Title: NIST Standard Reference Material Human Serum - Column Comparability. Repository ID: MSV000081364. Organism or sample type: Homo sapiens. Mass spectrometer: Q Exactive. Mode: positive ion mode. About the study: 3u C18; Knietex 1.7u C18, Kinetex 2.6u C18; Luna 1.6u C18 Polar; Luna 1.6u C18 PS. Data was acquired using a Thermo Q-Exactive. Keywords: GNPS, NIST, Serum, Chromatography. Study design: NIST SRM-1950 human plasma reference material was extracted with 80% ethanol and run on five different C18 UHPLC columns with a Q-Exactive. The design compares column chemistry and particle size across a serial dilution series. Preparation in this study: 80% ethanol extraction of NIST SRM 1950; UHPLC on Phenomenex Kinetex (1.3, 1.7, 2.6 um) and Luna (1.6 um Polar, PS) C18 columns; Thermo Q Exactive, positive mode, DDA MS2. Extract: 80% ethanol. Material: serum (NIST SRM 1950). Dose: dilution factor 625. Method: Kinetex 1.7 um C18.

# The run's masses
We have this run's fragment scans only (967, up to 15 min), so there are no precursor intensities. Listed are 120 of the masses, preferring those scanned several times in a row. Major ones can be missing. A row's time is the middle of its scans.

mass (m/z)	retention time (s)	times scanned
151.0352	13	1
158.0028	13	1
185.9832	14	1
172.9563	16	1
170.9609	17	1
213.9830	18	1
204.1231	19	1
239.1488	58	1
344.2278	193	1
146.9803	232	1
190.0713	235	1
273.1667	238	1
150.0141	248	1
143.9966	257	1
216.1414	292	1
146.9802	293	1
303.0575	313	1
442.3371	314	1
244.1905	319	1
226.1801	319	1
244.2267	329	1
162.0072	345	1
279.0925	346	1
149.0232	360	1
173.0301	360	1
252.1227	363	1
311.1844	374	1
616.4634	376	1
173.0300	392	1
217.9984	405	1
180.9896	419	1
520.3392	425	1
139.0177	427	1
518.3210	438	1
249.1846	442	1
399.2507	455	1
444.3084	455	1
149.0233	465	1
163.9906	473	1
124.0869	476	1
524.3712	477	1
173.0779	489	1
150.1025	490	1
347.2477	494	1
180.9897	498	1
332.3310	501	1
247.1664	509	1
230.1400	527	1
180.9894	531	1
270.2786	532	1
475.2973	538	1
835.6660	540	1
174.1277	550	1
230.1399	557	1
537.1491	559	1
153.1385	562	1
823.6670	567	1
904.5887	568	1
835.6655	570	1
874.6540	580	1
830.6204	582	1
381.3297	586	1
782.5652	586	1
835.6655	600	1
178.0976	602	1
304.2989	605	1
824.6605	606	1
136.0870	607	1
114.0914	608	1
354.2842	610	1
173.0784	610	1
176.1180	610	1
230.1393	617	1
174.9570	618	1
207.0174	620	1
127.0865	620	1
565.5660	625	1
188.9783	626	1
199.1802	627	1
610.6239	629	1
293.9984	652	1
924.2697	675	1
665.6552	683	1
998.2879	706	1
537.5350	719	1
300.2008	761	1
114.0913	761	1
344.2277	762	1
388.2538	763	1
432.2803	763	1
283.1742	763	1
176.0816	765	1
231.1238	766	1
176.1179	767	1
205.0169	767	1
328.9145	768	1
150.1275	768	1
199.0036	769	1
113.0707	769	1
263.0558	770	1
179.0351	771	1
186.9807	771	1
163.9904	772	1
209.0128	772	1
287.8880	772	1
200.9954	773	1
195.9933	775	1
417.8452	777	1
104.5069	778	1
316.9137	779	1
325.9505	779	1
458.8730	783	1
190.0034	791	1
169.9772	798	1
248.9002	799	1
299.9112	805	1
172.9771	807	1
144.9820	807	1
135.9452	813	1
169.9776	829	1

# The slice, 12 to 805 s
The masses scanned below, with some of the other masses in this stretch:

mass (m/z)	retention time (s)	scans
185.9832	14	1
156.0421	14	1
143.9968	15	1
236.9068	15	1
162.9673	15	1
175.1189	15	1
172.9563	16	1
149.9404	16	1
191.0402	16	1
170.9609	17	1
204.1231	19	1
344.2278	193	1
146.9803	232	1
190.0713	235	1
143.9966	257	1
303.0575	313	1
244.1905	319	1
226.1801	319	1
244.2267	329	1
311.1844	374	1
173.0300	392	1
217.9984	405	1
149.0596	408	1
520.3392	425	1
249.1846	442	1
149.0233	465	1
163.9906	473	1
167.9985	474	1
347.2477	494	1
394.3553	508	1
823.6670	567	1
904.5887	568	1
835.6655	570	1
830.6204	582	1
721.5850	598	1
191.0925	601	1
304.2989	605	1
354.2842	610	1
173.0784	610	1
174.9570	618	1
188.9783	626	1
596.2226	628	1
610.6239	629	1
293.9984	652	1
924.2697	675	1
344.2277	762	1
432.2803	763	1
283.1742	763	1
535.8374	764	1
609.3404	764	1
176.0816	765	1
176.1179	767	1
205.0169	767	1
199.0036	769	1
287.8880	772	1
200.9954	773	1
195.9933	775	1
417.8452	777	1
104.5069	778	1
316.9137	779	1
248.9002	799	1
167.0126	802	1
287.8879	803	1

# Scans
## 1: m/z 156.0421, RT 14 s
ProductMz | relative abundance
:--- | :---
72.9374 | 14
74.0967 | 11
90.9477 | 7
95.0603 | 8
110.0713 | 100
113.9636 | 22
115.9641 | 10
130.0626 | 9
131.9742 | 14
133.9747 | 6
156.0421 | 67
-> Likely inorganic or metal-containing ion. A better scan would help confirm this. (p = 0.78)

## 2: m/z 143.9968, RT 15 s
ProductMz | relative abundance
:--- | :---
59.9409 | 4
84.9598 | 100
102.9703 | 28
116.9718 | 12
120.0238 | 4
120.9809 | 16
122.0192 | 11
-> Likely inorganic or metal-containing ion. (p = 0.80)

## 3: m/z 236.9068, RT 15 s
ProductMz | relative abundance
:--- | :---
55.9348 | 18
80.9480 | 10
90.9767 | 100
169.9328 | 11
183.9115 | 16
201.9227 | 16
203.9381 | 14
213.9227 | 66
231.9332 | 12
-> Likely inorganic or metal-containing ion. (p = 0.80)

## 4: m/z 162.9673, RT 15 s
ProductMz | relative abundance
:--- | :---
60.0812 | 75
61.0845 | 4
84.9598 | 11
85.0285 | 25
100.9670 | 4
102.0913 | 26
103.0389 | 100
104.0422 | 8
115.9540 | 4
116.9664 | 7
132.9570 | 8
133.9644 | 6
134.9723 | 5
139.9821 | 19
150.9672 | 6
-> Likely inorganic or metal-containing ion. A better scan would help confirm this. (p = 0.78)

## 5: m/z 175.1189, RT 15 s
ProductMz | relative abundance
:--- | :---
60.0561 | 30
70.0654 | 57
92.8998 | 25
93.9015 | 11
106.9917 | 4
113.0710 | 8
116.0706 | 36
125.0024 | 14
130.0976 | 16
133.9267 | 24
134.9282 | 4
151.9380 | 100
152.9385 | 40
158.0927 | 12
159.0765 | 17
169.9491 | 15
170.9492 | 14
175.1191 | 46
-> The ion is C6H15N4O2+. Some main peaks are unassigned, so the spectrum may be mixed.

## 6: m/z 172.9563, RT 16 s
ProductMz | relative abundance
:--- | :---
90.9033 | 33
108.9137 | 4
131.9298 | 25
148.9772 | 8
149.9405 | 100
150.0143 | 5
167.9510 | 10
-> Likely inorganic or metal-containing ion. (p = 0.80)

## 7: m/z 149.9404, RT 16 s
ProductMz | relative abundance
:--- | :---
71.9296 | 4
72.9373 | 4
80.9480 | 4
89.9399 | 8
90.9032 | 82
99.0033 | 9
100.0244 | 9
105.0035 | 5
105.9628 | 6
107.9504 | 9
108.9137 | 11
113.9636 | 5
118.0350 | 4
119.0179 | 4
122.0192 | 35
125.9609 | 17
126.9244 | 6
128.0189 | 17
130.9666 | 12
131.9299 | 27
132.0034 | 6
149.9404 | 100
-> Likely inorganic or metal-containing ion. (p = 0.80)

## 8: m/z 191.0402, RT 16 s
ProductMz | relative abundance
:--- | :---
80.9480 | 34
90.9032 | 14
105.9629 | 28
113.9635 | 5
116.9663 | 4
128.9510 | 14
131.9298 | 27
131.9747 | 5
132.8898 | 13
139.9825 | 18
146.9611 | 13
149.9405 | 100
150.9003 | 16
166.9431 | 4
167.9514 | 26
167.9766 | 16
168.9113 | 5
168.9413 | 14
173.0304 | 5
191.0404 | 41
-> Likely inorganic or metal-containing ion. (p = 0.80)

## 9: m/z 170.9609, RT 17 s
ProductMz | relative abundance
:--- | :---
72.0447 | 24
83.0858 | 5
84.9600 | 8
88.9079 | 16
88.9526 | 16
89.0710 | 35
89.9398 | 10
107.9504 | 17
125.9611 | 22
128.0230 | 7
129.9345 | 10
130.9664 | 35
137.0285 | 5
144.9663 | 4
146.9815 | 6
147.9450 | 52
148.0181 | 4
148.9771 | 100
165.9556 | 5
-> Likely inorganic or metal-containing ion. (p = 0.80)

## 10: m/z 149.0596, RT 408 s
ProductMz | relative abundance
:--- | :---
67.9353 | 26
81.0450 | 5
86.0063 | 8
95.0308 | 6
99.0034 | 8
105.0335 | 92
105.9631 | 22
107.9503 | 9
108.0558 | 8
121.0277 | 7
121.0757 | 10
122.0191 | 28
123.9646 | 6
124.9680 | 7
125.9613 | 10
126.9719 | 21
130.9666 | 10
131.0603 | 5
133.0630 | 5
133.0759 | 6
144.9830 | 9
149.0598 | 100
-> C9H9O2+; most likely C9H8O2 as [M+H]+. No structure assigned.

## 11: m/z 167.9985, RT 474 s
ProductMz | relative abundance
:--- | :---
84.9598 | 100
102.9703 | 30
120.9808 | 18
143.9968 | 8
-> Likely inorganic or metal-containing ion. (p = 0.80)

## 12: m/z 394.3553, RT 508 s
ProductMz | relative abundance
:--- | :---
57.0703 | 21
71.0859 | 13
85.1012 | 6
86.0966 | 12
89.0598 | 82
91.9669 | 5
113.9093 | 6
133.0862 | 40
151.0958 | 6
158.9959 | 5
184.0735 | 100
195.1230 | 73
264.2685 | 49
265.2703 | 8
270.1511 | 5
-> No confident match or formula.

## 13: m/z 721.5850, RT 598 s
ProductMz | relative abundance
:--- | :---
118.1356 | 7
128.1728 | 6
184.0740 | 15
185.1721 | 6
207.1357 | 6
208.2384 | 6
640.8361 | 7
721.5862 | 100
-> Tentative composition C39H82N2O7P+.

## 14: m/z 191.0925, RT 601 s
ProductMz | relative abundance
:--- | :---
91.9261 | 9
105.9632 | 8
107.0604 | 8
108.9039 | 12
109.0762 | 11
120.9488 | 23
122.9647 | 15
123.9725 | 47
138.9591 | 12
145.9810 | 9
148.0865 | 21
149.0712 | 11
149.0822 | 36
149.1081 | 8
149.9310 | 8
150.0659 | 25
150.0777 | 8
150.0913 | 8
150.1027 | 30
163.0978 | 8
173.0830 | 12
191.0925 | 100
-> Tentative composition C9H11N4O+. The call may need more than this one scan.

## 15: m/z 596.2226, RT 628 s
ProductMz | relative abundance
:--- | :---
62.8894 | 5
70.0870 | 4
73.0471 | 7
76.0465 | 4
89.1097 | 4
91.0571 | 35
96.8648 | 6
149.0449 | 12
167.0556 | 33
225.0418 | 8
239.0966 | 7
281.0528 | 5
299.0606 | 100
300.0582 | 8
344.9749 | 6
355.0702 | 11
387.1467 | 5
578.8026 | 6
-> Likely siloxane background ion. (p = 0.95)

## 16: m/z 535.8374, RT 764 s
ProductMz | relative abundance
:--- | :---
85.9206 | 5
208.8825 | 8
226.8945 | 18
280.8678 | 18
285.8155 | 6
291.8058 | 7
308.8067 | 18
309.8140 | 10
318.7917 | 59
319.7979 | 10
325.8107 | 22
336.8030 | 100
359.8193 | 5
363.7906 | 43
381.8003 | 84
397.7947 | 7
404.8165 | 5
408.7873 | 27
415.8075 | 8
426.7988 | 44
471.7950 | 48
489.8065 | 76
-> Likely inorganic or metal-containing ion. (p = 0.80)

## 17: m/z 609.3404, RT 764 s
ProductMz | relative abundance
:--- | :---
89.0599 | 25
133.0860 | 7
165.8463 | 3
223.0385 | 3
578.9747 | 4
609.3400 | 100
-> [M+Na]+ of C34H50O8; best candidate, uncertain: Cc1cc(CCC(=O)OCCOCCOCCOC(=O)CCc2cc(C)c(O)c(C(C)(C)C)c2)cc(C(C)(C)C)c1O. Another ion of the same compound would help confirm this. (p = 0.51)

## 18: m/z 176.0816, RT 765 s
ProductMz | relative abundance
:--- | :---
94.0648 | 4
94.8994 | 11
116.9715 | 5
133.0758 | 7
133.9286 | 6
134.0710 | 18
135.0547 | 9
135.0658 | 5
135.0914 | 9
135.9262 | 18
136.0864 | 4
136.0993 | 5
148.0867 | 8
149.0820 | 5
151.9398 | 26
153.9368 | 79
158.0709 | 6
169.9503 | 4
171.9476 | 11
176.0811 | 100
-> Tentative composition C9H10N3O+.

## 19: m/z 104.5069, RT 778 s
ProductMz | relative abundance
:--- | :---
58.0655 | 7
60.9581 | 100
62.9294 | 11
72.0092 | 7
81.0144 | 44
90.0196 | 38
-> Unassigned.

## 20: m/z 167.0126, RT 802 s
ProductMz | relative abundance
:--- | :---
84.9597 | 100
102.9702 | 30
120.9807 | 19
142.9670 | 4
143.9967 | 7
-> Likely inorganic or metal-containing ion. (p = 0.80)

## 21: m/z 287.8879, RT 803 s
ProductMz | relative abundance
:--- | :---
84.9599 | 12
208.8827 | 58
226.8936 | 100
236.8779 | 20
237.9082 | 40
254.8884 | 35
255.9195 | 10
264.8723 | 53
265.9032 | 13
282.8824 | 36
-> Likely inorganic or metal-containing ion. (p = 0.80)

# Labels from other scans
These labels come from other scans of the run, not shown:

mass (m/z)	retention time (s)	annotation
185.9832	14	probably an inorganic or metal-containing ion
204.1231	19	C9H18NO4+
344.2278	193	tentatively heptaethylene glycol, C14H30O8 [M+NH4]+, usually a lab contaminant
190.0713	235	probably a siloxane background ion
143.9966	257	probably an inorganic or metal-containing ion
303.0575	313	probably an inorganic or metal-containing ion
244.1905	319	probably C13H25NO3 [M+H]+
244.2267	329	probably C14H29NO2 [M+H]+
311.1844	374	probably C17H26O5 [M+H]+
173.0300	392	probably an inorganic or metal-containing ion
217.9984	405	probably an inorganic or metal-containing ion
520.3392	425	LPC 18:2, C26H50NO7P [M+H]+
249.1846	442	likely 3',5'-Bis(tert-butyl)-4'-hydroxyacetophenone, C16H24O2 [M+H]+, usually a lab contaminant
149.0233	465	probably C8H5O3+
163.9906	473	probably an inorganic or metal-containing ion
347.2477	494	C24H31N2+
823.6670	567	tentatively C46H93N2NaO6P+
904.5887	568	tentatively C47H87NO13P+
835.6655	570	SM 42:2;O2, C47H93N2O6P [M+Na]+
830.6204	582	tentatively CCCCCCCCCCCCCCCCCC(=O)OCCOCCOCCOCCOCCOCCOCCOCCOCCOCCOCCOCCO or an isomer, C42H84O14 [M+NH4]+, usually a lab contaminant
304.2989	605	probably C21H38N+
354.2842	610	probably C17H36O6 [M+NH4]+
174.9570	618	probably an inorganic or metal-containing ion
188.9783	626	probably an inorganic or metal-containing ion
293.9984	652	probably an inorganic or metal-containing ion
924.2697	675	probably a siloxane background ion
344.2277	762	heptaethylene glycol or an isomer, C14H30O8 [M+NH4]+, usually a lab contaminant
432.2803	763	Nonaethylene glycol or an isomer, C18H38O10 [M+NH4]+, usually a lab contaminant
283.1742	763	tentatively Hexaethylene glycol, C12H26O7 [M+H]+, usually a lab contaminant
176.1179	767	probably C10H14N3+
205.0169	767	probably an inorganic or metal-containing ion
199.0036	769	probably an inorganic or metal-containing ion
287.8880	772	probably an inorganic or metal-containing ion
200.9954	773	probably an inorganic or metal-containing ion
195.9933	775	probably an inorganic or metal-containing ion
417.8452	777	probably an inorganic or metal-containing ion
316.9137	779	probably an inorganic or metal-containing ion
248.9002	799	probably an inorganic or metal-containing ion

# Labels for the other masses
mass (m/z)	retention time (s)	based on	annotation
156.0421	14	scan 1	probably an inorganic or metal-containing ion
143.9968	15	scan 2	probably an inorganic or metal-containing ion
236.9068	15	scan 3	probably an inorganic or metal-containing ion
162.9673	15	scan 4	probably an inorganic or metal-containing ion
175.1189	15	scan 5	probably C6H15N4O2+ (the spectrum may be mixed)
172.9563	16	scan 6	probably an inorganic or metal-containing ion
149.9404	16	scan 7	probably an inorganic or metal-containing ion
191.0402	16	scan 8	probably an inorganic or metal-containing ion
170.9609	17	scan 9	probably an inorganic or metal-containing ion
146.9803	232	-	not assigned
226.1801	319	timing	probably [M+H-H2O]+ of the molecule that gives 244.1905 (C13H25NO3)
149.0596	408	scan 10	probably C9H8O2 [M+H]+
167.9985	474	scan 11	probably an inorganic or metal-containing ion
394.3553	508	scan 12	not assigned
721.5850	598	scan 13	tentatively C39H82N2O7P+
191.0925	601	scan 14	tentatively C9H11N4O+
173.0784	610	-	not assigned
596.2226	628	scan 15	probably a siloxane background ion
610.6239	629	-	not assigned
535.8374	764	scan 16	probably an inorganic or metal-containing ion
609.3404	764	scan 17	tentatively Cc1cc(CCC(=O)OCCOCCOCCOC(=O)CCc2cc(C)c(O)c(C(C)(C)C)c2)cc(C(C)(C)C)c1O, C34H50O8 [M+Na]+, usually a lab contaminant
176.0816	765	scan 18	tentatively C9H10N3O+
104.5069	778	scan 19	not assigned
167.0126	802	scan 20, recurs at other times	probably an inorganic or metal-containing ion (perhaps background, or a peak's tail)
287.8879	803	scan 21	probably an inorganic or metal-containing ion

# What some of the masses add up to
- At 319 s, 2 masses probably come from one molecule, C13H25NO3: 244.1905 [M+H]+ and 226.1801 [M+H-H2O]+.